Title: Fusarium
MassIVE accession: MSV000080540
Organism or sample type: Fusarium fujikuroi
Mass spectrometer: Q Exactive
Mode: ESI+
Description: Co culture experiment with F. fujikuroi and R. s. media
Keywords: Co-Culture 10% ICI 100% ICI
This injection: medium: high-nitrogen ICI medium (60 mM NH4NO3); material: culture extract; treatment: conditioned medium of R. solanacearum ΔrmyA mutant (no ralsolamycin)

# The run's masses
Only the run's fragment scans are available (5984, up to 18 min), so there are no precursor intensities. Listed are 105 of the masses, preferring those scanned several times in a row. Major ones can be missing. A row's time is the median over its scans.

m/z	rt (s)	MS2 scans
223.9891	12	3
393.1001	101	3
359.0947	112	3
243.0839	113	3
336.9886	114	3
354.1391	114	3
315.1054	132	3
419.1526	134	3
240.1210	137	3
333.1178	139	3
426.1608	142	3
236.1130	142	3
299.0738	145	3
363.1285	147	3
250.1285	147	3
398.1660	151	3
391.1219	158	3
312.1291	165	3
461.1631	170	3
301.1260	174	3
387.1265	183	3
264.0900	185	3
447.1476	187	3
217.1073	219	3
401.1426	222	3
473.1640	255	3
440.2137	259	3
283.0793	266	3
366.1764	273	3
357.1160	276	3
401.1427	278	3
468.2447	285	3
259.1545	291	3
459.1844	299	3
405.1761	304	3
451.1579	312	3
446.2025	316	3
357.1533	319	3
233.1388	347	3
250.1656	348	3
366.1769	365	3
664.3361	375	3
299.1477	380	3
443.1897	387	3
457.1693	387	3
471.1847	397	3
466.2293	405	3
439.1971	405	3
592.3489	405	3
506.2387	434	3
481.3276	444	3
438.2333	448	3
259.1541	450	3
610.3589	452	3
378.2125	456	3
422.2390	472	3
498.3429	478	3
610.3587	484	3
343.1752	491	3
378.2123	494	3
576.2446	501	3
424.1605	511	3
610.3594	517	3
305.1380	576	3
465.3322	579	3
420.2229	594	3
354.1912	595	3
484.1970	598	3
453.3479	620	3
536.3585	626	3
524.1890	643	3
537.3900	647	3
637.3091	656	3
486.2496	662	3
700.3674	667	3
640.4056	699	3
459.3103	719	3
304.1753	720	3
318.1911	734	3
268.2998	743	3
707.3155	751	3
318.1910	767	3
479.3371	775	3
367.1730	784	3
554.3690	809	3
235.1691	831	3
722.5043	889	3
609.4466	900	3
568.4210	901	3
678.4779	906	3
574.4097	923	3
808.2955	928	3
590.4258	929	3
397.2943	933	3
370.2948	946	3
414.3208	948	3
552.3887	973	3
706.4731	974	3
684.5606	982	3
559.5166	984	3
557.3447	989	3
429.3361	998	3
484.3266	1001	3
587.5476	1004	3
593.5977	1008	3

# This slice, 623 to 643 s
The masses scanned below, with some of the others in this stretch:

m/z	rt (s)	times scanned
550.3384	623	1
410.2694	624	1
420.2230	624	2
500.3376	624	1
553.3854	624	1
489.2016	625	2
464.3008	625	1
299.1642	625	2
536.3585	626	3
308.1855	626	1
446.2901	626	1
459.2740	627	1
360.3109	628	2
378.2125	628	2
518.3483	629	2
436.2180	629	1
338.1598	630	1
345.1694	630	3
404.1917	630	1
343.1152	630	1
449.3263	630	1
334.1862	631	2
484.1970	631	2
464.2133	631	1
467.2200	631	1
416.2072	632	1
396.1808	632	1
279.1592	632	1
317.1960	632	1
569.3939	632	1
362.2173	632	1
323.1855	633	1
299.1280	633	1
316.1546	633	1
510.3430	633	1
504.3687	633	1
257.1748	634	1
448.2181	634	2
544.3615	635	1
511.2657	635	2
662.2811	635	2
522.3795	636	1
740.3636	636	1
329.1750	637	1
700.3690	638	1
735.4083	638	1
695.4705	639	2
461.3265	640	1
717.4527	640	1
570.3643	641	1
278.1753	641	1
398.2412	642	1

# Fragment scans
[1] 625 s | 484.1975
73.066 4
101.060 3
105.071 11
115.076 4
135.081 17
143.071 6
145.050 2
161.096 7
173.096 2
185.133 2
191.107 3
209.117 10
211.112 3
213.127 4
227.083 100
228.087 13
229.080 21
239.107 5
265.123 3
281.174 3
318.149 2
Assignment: Best ion formula, uncertain: C26H30NO8+.

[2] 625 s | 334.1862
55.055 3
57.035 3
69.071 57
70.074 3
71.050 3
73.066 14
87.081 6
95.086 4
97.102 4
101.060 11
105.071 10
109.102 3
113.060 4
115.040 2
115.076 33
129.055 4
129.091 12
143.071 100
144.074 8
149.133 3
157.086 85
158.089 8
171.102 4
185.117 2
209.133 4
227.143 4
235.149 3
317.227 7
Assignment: Likely formula C15H24O7 ([M+NH4]+, ion C15H28NO7+).
Peaks: 171.102 = C9H15O3+; 157.086 = C8H13O3+; 129.091 = C7H13O2+; 115.076 = C6H11O2+; 105.071 = C8H9+; 101.060 = C5H9O2+; 97.102 = C7H13+; 95.086 = C7H11+; 87.081 = C5H11O+; 73.066 = C4H9O+; 69.071 = C5H9+

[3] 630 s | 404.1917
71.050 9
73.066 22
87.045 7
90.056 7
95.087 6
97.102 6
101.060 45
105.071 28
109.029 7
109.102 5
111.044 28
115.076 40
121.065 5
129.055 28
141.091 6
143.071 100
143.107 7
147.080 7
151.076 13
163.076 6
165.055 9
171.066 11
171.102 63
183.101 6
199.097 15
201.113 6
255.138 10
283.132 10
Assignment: Ranked ion formulas (unconfirmed): C18H30NO9+ 0.67. If C18H30NO9+: fragment formulas: 255.138 C17H19O2+, 201.113 C10H17O4+, 199.097 C10H15O4+, 183.101 C10H15O3+, 171.102 C9H15O3+, 171.066 C8H11O4+, 165.055 C9H9O3+, 163.076 C10H11O2+, 151.076 C9H11O2+, 147.080 C10H11O+, 143.107 C8H15O2+, 141.091 C8H13O2+, 129.055 C6H9O3+, 121.065 C8H9O+, 115.076 C6H11O2+, 111.044 C6H7O2+, 109.102 C8H13+, 109.029 C6H5O2+, 105.071 C8H9+, 101.060 C5H9O2+, 97.102 C7H13+, 95.087 C7H11+, 87.045 C4H7O2+, 73.066 C4H9O+, 71.050 C4H7O+.

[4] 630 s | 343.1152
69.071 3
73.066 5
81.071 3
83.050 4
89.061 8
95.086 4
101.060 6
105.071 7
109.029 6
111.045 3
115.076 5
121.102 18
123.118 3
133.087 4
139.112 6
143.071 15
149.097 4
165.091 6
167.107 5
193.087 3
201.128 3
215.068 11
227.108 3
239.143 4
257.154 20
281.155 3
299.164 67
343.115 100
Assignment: Ion formula C17H20NaO6+; adduct and structure open. Another ion of the same compound would help confirm this.

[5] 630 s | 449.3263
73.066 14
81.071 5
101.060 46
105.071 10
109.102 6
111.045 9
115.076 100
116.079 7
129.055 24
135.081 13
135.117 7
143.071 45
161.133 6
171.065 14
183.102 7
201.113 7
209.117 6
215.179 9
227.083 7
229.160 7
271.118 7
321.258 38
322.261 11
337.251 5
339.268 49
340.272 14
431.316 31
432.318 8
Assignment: Best ion formula, uncertain: C27H45O5+. Class: Steroids and steroid derivatives.
Peaks: 431.316 = C27H43O4+ (H2O lost); 339.268 = C24H35O+; 321.258 = C24H33+; 229.160 = C16H21O+; 215.179 = C16H23+; 209.117 = C12H17O3+; 201.113 = C10H17O4+; 183.102 = C10H15O3+; 171.065 = C8H11O4+; 161.133 = C12H17+; 135.117 = C10H15+; 135.081 = C9H11O+; 129.055 = C6H9O3+; 115.076 = C6H11O2+; 111.045 = C6H7O2+; 109.102 = C8H13+; 105.071 = C8H9+; 101.060 = C5H9O2+; 81.071 = C6H9+; 73.066 = C4H9O+

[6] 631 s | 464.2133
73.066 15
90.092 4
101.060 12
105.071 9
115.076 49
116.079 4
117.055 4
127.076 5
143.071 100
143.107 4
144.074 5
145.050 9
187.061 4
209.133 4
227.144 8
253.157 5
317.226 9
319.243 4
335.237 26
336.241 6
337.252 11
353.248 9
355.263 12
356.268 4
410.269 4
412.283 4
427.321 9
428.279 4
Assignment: Low-mass fragments fit 105.071 C8H9+, 101.060 C5H9O2+, 73.066 C4H9O+.

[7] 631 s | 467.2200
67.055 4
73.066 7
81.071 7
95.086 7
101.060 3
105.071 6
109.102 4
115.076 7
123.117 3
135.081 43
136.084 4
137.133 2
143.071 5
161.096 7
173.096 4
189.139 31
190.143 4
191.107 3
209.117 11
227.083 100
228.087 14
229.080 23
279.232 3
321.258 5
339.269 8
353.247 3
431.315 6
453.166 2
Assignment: Likely formula C25H35ClO6 ([M+H]+, ion C25H36ClO6+). Class: Benzene and substituted derivatives.
Possible structures for C25H35ClO6 [M+H]+ (probability): 16% CC(C)(c1ccc(OCC(O)CCl)cc1)c1ccc(OCC(O)COCCCCO)cc1; 3% CCOCCOCC(O)COc1ccc(C(C)(C)c2ccc(OCC(O)CCl)cc2)cc1 (in silico); 3% COCC(C)OCC(O)COc1ccc(C(C)(C)c2ccc(OCC(O)CCl)cc2)cc1 (in silico); 78% other
Peaks: 321.258 = C24H33+; 227.083 = C12H16ClO2+; 209.117 = C12H17O3+; 161.096 = C11H13O+; 135.081 = C9H11O+; 115.076 = C6H11O2+; 105.071 = C8H9+; 95.086 = C7H11+; 81.071 = C6H9+; 73.066 = C4H9O+

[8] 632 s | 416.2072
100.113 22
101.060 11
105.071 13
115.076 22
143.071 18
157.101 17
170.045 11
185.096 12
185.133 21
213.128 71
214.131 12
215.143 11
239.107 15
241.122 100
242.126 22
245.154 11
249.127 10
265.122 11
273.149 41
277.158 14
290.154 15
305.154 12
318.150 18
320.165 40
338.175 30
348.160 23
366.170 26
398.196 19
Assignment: Tentatively CC=C(C=C(C)C=C(C)C=CC=C(C)C(=O)C1C(=O)NC2(O)CCOC12)C(=O)OC or a related isomer (C23H29NO6, [M+H]+).
Possible structures for C23H29NO6 [M+H]+ (probability): 20% CC=C(C=C(C)C=C(C)C=CC=C(C)C(=O)C1C(=O)NC2(O)CCOC12)C(=O)OC; 80% other
Peaks: 398.196 = C23H28NO5+ (H2O lost); 366.170 = C22H24NO4+; 348.160 = C22H22NO3+; 338.175 = C21H24NO3+ (C2H6O3 lost); 320.165 = C21H22NO2+; 318.150 = C21H20NO2+; 305.154 = C21H21O2+; 290.154 = C20H20NO+; 277.158 = C20H21O+; 273.149 = C17H21O3+; 265.122 = C18H17O2+; 249.127 = C18H17O+; 245.154 = C16H21O2+; 241.122 = C16H17O2+; 239.107 = C16H15O2+; 215.143 = C15H19O+; 213.128 = C15H17O+; 185.133 = C14H17+; 185.096 = C13H13O+; 170.045 = C7H8NO4+; 157.101 = C12H13+; 115.076 = C6H11O2+; 105.071 = C8H9+; 101.060 = C5H9O2+; 100.113 = C6H14N+

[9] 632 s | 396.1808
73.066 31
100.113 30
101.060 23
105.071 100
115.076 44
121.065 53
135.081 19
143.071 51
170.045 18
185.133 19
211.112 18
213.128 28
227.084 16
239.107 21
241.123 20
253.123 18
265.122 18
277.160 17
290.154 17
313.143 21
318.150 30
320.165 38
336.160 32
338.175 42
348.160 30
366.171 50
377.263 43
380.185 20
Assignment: Best ion formula, uncertain: C23H26NO5+. This scan alone may not settle the call.
Peaks: 366.171 = C22H24NO4+ (CH2O lost); 348.160 = C22H22NO3+ (CH4O2 lost); 338.175 = C21H24NO3+ (C2H2O2 lost); 336.160 = C21H22NO3+ (C2H4O2 lost); 320.165 = C21H22NO2+ (C2H4O3 lost); 318.150 = C21H20NO2+ (C2H6O3 lost); 313.143 = C19H21O4+ (C4H5NO lost); 290.154 = C20H20NO+; 277.160 = C20H21O+; 265.122 = C18H17O2+; 253.123 = C17H17O2+; 241.123 = C16H17O2+; 239.107 = C16H15O2+; 213.128 = C15H17O+; 211.112 = C15H15O+; 185.133 = C14H17+; 170.045 = C7H8NO4+; 135.081 = C9H11O+; 121.065 = C8H9O+; 115.076 = C6H11O2+; 105.071 = C8H9+; 101.060 = C5H9O2+; 100.113 = C6H14N+; 73.066 = C4H9O+

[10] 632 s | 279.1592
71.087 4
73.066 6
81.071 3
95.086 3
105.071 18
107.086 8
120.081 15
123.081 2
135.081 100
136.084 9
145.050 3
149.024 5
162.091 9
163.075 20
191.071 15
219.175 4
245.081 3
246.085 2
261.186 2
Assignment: Ranked ion formulas (unconfirmed): C16H23O4+ 0.74. Top candidate: [M+H]+ of C16H22O4. If C16H23O4+: fragments: 191.071 C11H11O3+, 163.075 C10H11O2+, 149.024 C8H5O3+, 135.081 C9H11O+, 107.086 C8H11+, 105.071 C8H9+, 73.066 C4H9O+, 71.087 C5H11+.

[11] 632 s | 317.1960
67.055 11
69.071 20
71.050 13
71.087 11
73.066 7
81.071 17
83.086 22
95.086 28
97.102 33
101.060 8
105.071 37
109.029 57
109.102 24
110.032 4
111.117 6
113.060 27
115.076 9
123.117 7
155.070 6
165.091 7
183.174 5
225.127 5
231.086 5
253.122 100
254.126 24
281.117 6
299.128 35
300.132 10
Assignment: Low-mass fragments fit 123.117 C9H15+, 111.117 C8H15+, 109.102 C8H13+, 105.071 C8H9+, 101.060 C5H9O2+, 97.102 C7H13+, 95.086 C7H11+, 83.086 C6H11+, 81.071 C6H9+, 73.066 C4H9O+, 71.087 C5H11+, 71.050 C4H7O+, 69.071 C5H9+, 67.055 C5H7+.

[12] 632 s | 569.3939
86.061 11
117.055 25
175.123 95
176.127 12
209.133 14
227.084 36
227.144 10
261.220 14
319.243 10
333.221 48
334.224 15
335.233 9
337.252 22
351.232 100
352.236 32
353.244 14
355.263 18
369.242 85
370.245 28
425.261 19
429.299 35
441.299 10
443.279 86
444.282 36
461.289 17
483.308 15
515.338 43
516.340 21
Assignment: Low-mass fragments fit 117.055 C5H9O3+, 86.061 C4H8NO+. Ranked ion formulas (unconfirmed): C34H53N2O5+ 0.27.

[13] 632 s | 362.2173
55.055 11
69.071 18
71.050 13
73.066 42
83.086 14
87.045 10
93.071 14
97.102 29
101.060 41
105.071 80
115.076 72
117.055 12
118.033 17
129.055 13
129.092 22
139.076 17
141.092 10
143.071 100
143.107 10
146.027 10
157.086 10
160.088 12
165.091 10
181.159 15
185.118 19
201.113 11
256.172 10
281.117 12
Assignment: Likely formula C17H28O7 ([M+NH4]+, ion C17H32NO7+).
Peaks: 201.113 = C10H17O4+; 185.118 = C10H17O3+; 181.159 = C12H21O+; 165.091 = C10H13O2+; 160.088 = C11H12O+•; 157.086 = C8H13O3+; 143.107 = C8H15O2+; 141.092 = C8H13O2+; 139.076 = C8H11O2+; 129.092 = C7H13O2+; 129.055 = C6H9O3+; 117.055 = C5H9O3+; 115.076 = C6H11O2+; 105.071 = C8H9+; 101.060 = C5H9O2+; 97.102 = C7H13+; 93.071 = C7H9+; 87.045 = C4H7O2+; 83.086 = C6H11+; 73.066 = C4H9O+; 71.050 = C4H7O+; 69.071 = C5H9+; 55.055 = C4H7+

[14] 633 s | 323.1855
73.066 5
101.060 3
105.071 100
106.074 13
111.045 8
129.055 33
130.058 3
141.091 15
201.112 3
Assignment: Likely formula C18H26O5 ([M+H]+, ion C18H27O5+).
Peaks: 141.091 = C8H13O2+; 129.055 = C6H9O3+; 111.045 = C6H7O2+; 105.071 = C8H9+; 73.066 = C4H9O+

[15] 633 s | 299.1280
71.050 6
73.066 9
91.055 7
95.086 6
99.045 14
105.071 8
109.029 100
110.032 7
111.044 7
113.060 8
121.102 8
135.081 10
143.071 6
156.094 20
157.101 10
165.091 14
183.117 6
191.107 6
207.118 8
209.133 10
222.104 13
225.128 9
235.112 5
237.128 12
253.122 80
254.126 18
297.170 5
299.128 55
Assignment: Ion formula C18H19O4+; adduct and structure open.
Peaks: 299.128 = precursor; 253.122 = C17H17O2+ (CH2O2 lost); 237.128 = C17H17O+ (CH2O3 lost); 235.112 = C17H15O+ (CH2O2 + H2O lost); 225.128 = C16H17O+ (C2H2O3 lost); 222.104 = C16H14O+•; 209.133 = C16H17+ (C2H2O4 lost); 207.118 = C16H15+ (C2H4O4 lost); 191.107 = C12H15O2+; 183.117 = C14H15+; 165.091 = C10H13O2+; 157.101 = C12H13+; 156.094 = C12H12+•; 135.081 = C9H11O+; 121.102 = C9H13+; 113.060 = C6H9O2+; 111.044 = C6H7O2+; 109.029 = C6H5O2+; 105.071 = C8H9+; 99.045 = C5H7O2+; 95.086 = C7H11+; 91.055 = C7H7+; 73.066 = C4H9O+; 71.050 = C4H7O+

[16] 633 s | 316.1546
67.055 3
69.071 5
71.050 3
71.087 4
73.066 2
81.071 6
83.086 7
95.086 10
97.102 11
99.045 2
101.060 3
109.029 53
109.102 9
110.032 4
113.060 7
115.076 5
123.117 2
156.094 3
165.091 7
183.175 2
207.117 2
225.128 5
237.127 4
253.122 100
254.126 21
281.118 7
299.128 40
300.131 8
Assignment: Likely formula C18H18O4 ([M+NH4]+, ion C18H22NO4+).
Peaks: 299.128 = C18H19O4+ (NH3 lost); 281.118 = C18H17O3+ (H2O + NH3 lost); 253.122 = C17H17O2+ (CH5NO2 lost); 225.128 = C16H17O+ (C2H5NO3 lost); 165.091 = C10H13O2+; 115.076 = C6H11O2+; 113.060 = C6H9O2+; 109.102 = C8H13+; 109.029 = C6H5O2+; 97.102 = C7H13+; 95.086 = C7H11+; 83.086 = C6H11+; 81.071 = C6H9+; 69.071 = C5H9+

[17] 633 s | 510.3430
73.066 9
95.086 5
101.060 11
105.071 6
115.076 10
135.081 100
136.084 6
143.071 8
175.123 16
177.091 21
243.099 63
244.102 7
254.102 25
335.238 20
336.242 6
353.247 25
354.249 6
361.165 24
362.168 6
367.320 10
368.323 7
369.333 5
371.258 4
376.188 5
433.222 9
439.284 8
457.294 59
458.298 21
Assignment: Best ion formula, uncertain: C28H48NO7+.
Peaks: 457.294 = C28H41O5+ (2 H2O + NH3 lost); 439.284 = C28H39O4+; 367.320 = C23H43O3+; 254.102 = C12H16NO5+; 177.091 = C11H13O2+; 135.081 = C9H11O+; 115.076 = C6H11O2+; 105.071 = C8H9+; 101.060 = C5H9O2+; 95.086 = C7H11+; 73.066 = C4H9O+

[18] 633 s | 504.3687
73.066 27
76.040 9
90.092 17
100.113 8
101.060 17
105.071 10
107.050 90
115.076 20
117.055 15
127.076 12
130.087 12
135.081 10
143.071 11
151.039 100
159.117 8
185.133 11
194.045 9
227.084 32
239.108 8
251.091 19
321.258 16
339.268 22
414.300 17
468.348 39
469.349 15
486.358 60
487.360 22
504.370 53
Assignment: Ion formula C30H50NO5+; adduct and structure open. Class: Steroids and steroid derivatives.
Peaks: 504.370 = precursor; 486.358 = C30H48NO4+ (H2O lost); 468.348 = C30H46NO3+ (2 H2O lost); 414.300 = C26H40NO3+ (C4H10O2 lost); 339.268 = C24H35O+; 251.091 = C13H15O5+; 239.108 = C16H15O2+; 194.045 = C9H8NO4+; 185.133 = C14H17+; 159.117 = C12H15+; 151.039 = C8H7O3+; 135.081 = C9H11O+; 130.087 = C6H12NO2+; 127.076 = C7H11O2+; 117.055 = C5H9O3+; 115.076 = C6H11O2+; 107.050 = C7H7O+; 105.071 = C8H9+; 101.060 = C5H9O2+; 100.113 = C6H14N+; 90.092 = C4H12NO+; 76.040 = C2H6NO2+; 73.066 = C4H9O+

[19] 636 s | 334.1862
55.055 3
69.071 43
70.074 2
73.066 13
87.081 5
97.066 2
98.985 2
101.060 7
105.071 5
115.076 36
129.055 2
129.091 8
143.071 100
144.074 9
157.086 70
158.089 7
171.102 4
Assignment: Likely formula C15H24O7 ([M+NH4]+, ion C15H28NO7+).
Peaks: 157.086 = C8H13O3+; 129.091 = C7H13O2+; 115.076 = C6H11O2+; 105.071 = C8H9+; 101.060 = C5H9O2+; 87.081 = C5H11O+; 73.066 = C4H9O+; 69.071 = C5H9+

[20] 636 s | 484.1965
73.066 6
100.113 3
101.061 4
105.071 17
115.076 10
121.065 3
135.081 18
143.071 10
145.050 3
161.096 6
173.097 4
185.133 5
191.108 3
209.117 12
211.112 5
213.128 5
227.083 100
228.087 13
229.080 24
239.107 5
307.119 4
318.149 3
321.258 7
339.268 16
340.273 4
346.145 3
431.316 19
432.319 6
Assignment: Likely formula C26H29NO8 ([M+H]+, ion C26H30NO8+).

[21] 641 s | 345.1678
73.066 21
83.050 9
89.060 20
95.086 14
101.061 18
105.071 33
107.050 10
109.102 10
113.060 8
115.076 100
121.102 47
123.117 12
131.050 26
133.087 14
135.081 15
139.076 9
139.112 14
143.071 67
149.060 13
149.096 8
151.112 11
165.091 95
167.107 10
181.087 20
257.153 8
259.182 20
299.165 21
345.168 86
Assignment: Elutes with scan 14, and the two masses fit one molecule, C18H26O5, as [M+H]+ there and [M+Na]+ here. So this ion is probably C18H26NaO5+.
Peaks: 345.168 = precursor; 299.165 = C17H24NaO3+ (CH2O2 lost); 181.087 = C10H13O3+; 167.107 = C10H15O2+; 165.091 = C10H13O2+; 151.112 = C10H15O+; 149.096 = C10H13O+; 149.060 = C9H9O2+; 139.112 = C9H15O+; 139.076 = C8H11O2+; 135.081 = C9H11O+; 131.050 = C9H7O+; 123.117 = C9H15+; 121.102 = C9H13+; 115.076 = C6H11O2+; 113.060 = C6H9O2+; 109.102 = C8H13+; 107.050 = C7H7O+; 105.071 = C8H9+; 101.061 = C5H9O2+; 95.086 = C7H11+; 83.050 = C5H7O+; 73.066 = C4H9O+

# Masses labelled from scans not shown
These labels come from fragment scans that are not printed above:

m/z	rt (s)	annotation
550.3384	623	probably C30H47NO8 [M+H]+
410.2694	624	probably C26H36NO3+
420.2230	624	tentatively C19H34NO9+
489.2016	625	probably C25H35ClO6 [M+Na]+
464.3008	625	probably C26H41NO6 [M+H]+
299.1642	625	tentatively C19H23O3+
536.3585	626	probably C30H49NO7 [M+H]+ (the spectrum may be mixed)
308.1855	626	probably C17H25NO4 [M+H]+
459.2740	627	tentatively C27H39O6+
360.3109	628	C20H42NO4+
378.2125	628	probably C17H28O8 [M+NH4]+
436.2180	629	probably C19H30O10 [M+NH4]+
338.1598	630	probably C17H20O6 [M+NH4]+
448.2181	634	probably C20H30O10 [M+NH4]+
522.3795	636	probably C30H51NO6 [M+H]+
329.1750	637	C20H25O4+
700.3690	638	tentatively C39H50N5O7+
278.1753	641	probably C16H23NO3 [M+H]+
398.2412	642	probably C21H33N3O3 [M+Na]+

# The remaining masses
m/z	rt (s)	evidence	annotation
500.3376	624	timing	probably [M+H-2H2O]+ of the molecule that gives 536.3585 (C30H49NO7)
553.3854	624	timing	probably [M+NH4]+ of the molecule that gives 536.3585 (C30H49NO7)
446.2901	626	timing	probably [M+H-H2O]+ of the molecule that gives 464.3008 (C26H41NO6)
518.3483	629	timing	probably [M+H-H2O]+ of the molecule that gives 536.3585 (C30H49NO7)
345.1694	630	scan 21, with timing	probably [M+Na]+ of the molecule that gives 323.1855 (C18H26O5)
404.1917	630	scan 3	unknown
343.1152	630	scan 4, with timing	probably [M+Na]+ of the molecule that gives 338.1598 (C17H20O6)
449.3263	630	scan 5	tentatively C27H45O5+
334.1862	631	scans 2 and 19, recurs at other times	probably C15H24O7 [M+NH4]+ (perhaps background, or a peak's tail)
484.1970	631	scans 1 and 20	probably C26H29NO8 [M+H]+
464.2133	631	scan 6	unknown
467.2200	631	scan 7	probably C25H35ClO6 [M+H]+
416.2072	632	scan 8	tentatively CC=C(C=C(C)C=C(C)C=CC=C(C)C(=O)C1C(=O)NC2(O)CCOC12)C(=O)OC or an isomer, C23H29NO6 [M+H]+
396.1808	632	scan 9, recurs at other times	tentatively C23H26NO5+ (perhaps background, or a peak's tail)
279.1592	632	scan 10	unknown
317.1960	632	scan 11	unknown
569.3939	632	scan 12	unknown
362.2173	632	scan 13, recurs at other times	probably C17H28O7 [M+NH4]+ (perhaps background, or a peak's tail)
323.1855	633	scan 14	probably C18H26O5 [M+H]+
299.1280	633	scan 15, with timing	probably [M+H]+ of the molecule that gives 316.1546 (C18H18O4)
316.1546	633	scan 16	probably C18H18O4 [M+NH4]+
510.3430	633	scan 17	tentatively C28H48NO7+
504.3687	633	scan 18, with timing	probably [M+H-H2O]+ of the molecule that gives 522.3795 (C30H51NO6)
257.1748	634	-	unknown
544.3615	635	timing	probably [M+Na]+ of the molecule that gives 522.3795 (C30H51NO6)
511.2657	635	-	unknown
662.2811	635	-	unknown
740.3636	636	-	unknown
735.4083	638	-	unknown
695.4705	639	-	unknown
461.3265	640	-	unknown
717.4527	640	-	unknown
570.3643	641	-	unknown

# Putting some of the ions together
- At 625 s, 2 masses probably come from one molecule, C26H41NO6: 464.3008 [M+H]+ and 446.2901 [M+H-H2O]+.
- At 626 s, 4 masses probably come from one molecule, C30H49NO7: 536.3585 [M+H]+, 553.3854 [M+NH4]+, 518.3483 [M+H-H2O]+ and 500.3376 [M+H-2H2O]+.
- At 630 s, 2 masses probably come from one molecule, C17H20O6: 338.1598 [M+NH4]+ and 343.1152 [M+Na]+.
- At 633 s, 2 masses probably come from one molecule, C18H26O5: 323.1855 [M+H]+ and 345.1694 [M+Na]+.
- At 633 s, 2 masses probably come from one molecule, C18H18O4: 316.1546 [M+NH4]+ and 299.1280 [M+H]+.
- At 636 s, 3 masses probably come from one molecule, C30H51NO6: 522.3795 [M+H]+, 544.3615 [M+Na]+ and 504.3687 [M+H-H2O]+.